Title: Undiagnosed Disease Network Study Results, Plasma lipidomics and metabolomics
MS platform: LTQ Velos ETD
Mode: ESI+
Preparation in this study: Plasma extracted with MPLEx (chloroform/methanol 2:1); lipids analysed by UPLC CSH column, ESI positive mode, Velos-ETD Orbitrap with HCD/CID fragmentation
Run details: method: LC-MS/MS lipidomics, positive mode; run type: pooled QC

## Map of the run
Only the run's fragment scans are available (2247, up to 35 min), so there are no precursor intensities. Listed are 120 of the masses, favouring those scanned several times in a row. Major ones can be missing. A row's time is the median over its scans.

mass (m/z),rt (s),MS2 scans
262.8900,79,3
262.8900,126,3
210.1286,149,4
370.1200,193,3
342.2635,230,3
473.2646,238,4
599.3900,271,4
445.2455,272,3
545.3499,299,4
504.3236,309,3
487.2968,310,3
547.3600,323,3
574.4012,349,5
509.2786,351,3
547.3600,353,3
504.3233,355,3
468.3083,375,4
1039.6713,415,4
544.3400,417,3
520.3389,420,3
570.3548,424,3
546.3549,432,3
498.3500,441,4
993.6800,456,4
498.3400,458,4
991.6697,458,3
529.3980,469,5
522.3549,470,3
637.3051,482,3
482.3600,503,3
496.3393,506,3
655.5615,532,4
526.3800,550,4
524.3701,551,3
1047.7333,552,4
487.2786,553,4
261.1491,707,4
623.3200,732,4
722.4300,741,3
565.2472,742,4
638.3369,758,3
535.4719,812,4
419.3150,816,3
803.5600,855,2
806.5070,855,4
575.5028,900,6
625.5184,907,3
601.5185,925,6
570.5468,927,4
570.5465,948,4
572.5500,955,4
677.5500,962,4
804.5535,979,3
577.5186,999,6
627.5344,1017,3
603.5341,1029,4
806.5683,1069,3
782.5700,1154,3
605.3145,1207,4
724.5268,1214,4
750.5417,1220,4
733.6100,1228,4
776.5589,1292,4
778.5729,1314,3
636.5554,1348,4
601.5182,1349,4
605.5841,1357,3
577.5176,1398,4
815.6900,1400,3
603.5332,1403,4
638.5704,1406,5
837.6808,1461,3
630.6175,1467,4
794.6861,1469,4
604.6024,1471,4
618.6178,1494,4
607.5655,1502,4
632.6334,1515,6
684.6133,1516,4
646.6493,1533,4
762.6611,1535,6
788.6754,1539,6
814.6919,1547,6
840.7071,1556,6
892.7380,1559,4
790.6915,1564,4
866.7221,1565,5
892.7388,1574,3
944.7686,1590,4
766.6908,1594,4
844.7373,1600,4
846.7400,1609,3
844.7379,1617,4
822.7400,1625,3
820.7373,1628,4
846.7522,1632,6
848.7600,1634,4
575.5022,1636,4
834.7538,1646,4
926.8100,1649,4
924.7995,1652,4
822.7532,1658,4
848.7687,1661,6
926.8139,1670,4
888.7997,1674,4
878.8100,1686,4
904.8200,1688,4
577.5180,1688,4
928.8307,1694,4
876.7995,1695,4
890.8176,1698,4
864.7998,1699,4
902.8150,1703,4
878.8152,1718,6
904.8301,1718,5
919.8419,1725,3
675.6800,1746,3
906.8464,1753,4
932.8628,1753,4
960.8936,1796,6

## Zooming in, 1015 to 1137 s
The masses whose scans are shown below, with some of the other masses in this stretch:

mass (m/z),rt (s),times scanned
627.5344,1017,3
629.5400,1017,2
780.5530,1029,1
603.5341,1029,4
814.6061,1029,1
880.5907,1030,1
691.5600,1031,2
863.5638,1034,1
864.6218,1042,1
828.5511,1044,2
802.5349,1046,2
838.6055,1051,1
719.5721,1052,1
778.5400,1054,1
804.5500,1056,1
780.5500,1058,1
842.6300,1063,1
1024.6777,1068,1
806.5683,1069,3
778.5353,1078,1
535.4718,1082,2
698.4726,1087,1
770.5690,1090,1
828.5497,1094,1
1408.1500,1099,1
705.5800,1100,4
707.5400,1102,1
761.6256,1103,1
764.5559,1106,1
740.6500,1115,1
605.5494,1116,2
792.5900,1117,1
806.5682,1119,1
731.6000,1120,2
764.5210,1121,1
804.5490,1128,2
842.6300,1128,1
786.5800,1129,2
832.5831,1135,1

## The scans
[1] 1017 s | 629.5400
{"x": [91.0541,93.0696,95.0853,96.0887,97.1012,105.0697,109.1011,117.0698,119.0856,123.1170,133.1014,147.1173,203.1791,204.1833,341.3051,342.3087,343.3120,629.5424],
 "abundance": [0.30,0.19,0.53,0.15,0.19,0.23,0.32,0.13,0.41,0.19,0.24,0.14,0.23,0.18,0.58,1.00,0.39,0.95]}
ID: Ion formula probably C41H71O4+. Likely class: Glycerolipids. The selected precursor is its M+2 isotope peak.

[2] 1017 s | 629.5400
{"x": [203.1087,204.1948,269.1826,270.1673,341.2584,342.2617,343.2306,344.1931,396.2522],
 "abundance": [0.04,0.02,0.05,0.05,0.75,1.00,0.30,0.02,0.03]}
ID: Ion formula probably C41H71O4+. The selected precursor is its M+2 isotope peak.

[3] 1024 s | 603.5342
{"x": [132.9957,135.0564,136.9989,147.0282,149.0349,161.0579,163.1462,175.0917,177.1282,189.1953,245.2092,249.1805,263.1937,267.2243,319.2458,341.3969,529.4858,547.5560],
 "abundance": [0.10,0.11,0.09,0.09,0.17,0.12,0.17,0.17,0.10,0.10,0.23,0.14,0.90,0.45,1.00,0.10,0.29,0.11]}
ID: Ion formula probably C39H71O4+. A better scan would help confirm this. Some main peaks are unassigned, so the spectrum may be mixed.

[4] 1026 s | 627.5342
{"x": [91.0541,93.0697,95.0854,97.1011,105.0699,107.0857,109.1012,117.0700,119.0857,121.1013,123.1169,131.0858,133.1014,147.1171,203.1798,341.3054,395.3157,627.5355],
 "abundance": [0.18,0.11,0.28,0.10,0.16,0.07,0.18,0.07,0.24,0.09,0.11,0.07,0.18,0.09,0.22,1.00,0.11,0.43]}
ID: Ion formula probably C41H71O4+.
Peak assignments: m/z 627.5355 C41H71O4+ (precursor) | m/z 395.3157 C24H43O4+ | m/z 341.3054 C21H41O3+ | m/z 203.1798 C15H23+ | m/z 147.1171 C11H15+ | m/z 133.1014 C10H13+ | m/z 131.0858 C10H11+ | m/z 123.1169 C9H15+ | m/z 121.1013 C9H13+ | m/z 119.0857 C9H11+ | m/z 117.0700 C9H9+ | m/z 109.1012 C8H13+ | m/z 107.0857 C8H11+ | m/z 105.0699 C8H9+ | m/z 97.1011 C7H13+ | m/z 95.0854 C7H11+ | m/z 93.0697 C7H9+ | m/z 91.0541 C7H7+

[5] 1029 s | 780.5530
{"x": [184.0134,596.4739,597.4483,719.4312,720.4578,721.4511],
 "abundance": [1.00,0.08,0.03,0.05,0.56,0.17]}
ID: Composition C44H79NO8P+; not identified further. Likely class: Glycerophospholipids.

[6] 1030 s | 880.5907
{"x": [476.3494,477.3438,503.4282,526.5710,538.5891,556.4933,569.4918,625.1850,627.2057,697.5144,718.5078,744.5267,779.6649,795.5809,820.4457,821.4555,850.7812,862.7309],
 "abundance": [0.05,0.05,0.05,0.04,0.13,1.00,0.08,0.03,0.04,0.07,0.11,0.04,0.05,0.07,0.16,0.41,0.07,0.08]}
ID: Ion formula probably C45H87NO13P+. A better scan would help confirm this.
Peak assignments: m/z 697.5144 C40H74O7P+ | m/z 556.4933 C33H66NO5+ | m/z 477.3438 C25H49O8+ | m/z 476.3494 C25H51NO5P+

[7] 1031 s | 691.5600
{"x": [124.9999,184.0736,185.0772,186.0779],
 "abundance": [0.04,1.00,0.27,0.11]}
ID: Reads as inorganic or metal-containing ion. A better scan would help confirm this.

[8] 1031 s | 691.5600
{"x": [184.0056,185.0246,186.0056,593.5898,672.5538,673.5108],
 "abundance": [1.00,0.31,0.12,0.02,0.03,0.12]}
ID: Reads as inorganic or metal-containing ion. A better scan would help confirm this.

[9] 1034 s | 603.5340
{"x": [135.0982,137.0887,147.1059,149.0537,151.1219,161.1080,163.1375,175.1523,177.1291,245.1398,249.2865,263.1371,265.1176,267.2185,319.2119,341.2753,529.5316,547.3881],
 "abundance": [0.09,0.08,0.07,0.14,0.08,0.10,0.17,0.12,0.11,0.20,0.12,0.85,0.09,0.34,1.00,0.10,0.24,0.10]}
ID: Composition C39H71O4+; not identified further. A better scan would help confirm this. Some main peaks are unassigned, so the spectrum may be mixed.

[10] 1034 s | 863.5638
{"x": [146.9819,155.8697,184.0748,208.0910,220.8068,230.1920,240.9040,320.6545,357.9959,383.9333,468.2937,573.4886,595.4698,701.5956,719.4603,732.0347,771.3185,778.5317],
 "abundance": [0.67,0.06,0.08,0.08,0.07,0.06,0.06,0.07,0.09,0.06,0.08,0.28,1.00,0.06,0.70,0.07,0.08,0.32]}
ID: Ion formula probably C45H84O13P+. A better scan would help confirm this.

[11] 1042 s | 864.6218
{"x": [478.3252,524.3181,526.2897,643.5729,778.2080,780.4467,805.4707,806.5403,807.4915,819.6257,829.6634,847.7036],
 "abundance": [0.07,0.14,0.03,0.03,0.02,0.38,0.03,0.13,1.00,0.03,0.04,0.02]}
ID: Ion formula probably C46H90NO11S+. A better scan would help confirm this. Some main peaks are unassigned, so the spectrum may be mixed.

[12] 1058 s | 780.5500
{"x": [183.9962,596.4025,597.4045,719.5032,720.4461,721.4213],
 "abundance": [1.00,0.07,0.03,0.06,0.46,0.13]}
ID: Ion formula probably C44H79NO8P+. A better scan would help confirm this.

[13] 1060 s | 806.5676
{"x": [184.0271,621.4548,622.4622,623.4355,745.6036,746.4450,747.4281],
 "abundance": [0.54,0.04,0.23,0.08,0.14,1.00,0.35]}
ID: Composition C46H81NO8P+; not identified further. A better scan would help confirm this. Some main peaks are unassigned, so the spectrum may be mixed.

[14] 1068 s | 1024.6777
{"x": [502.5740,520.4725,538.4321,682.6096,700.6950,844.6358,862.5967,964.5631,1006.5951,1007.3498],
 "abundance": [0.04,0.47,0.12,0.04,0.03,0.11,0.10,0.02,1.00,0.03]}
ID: Ion formula probably C52H98NO18+. A better scan would help confirm this. Some main peaks are unassigned, so the spectrum may be mixed.

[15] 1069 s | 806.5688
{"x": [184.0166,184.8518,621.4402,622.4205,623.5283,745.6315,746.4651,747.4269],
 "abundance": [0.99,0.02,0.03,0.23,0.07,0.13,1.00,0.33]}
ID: Ion formula probably C46H81NO8P+. A better scan would help confirm this. Some main peaks are unassigned, so the spectrum may be mixed.

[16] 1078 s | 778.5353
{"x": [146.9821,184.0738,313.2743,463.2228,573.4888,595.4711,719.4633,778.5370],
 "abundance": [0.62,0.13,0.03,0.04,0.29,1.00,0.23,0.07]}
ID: Ion formula probably C42H78NNaO8P+. Likely class: Glycerophospholipids.
Peak assignments: m/z 778.5370 C42H78NNaO8P+ (precursor) | m/z 719.4633 C39H69NaO8P+ | m/z 573.4888 C37H65O4+ | m/z 463.2228 C23H37NaO6P+ | m/z 146.9821 C2H5NaO4P+

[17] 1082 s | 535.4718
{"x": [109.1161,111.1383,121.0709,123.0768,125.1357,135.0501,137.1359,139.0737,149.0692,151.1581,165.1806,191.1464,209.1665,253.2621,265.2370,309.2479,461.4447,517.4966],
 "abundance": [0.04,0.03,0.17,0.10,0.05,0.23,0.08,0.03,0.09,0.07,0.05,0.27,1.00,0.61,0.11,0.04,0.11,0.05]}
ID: Composition C34H63O4+; not identified further. A better scan would help confirm this. Some main peaks are unassigned, so the spectrum may be mixed.

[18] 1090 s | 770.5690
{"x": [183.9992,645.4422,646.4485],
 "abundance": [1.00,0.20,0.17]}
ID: Ion formula probably C43H81NO8P+. A better scan would help confirm this.

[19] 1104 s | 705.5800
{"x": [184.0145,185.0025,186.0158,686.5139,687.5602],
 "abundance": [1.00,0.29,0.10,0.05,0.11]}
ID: Ion formula probably C40H82O7P+. A better scan would help confirm this.

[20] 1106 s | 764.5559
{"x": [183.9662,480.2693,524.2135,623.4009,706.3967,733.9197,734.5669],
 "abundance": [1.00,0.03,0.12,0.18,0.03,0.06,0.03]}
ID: Ion formula probably C44H79NO7P+. A better scan would help confirm this. Some main peaks are unassigned, so the spectrum may be mixed.

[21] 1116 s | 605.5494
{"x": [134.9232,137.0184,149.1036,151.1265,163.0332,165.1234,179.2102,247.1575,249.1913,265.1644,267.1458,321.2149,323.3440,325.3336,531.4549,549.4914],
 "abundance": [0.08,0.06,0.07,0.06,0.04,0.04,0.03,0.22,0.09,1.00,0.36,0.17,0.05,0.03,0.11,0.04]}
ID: Composition C39H73O4+; not identified further. A better scan would help confirm this. Some main peaks are unassigned, so the spectrum may be mixed.

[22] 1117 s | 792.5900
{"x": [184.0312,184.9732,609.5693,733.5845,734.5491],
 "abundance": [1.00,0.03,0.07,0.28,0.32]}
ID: Tentatively the lipid PC 38:4 (C46H84NO8P, [M+H-H2O]+).
Peak assignments: m/z 734.5491 C43H77NO6P+

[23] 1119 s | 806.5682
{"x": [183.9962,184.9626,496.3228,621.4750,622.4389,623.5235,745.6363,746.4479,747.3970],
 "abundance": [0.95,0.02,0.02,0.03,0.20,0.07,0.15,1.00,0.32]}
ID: Ion formula probably C46H81NO8P+. A better scan would help confirm this. Some main peaks are unassigned, so the spectrum may be mixed.

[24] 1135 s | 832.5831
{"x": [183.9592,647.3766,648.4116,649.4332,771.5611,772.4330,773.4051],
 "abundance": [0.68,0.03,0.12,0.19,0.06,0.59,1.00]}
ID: Ion formula probably C48H83NO8P+. A better scan would help confirm this. Some main peaks are unassigned, so the spectrum may be mixed.

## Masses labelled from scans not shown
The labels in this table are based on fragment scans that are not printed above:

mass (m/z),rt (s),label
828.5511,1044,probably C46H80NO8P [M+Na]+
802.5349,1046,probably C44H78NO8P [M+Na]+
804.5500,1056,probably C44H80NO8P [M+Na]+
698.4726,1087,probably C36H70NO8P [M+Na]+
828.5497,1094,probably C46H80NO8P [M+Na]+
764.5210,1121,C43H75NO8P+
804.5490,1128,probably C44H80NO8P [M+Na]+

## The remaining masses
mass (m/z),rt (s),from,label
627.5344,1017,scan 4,tentatively C41H71O4+
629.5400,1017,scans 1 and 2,perhaps an isotope peak of C41H71O4+
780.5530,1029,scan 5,C44H79NO8P+
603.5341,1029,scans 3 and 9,tentatively C39H71O4+ (the spectrum may be mixed)
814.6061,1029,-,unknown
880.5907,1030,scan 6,tentatively C45H87NO13P+
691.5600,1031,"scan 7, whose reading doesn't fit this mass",unknown
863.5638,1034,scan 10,tentatively C45H84O13P+
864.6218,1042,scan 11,tentatively C46H90NO11S+ (the spectrum may be mixed)
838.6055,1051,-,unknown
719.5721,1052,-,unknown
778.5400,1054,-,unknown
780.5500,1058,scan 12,tentatively C44H79NO8P+
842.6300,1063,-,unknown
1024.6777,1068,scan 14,tentatively C52H98NO18+ (the spectrum may be mixed)
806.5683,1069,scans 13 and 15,probably C46H81NO8P+ (the spectrum may be mixed)
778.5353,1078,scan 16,tentatively C42H78NNaO8P+
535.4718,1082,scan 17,probably C34H63O4+ (the spectrum may be mixed)
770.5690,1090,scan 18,tentatively C43H81NO8P+
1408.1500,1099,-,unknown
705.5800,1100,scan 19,tentatively C40H82O7P+
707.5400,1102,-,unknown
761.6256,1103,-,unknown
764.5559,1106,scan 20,tentatively C44H79NO7P+ (the spectrum may be mixed)
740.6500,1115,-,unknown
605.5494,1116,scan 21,probably C39H73O4+ (the spectrum may be mixed)
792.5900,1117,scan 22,"tentatively PC 38:4, C46H84NO8P [M+H-H2O]+"
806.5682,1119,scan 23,tentatively C46H81NO8P+ (the spectrum may be mixed)
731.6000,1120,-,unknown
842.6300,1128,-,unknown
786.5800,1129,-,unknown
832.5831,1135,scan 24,tentatively C48H83NO8P+ (the spectrum may be mixed)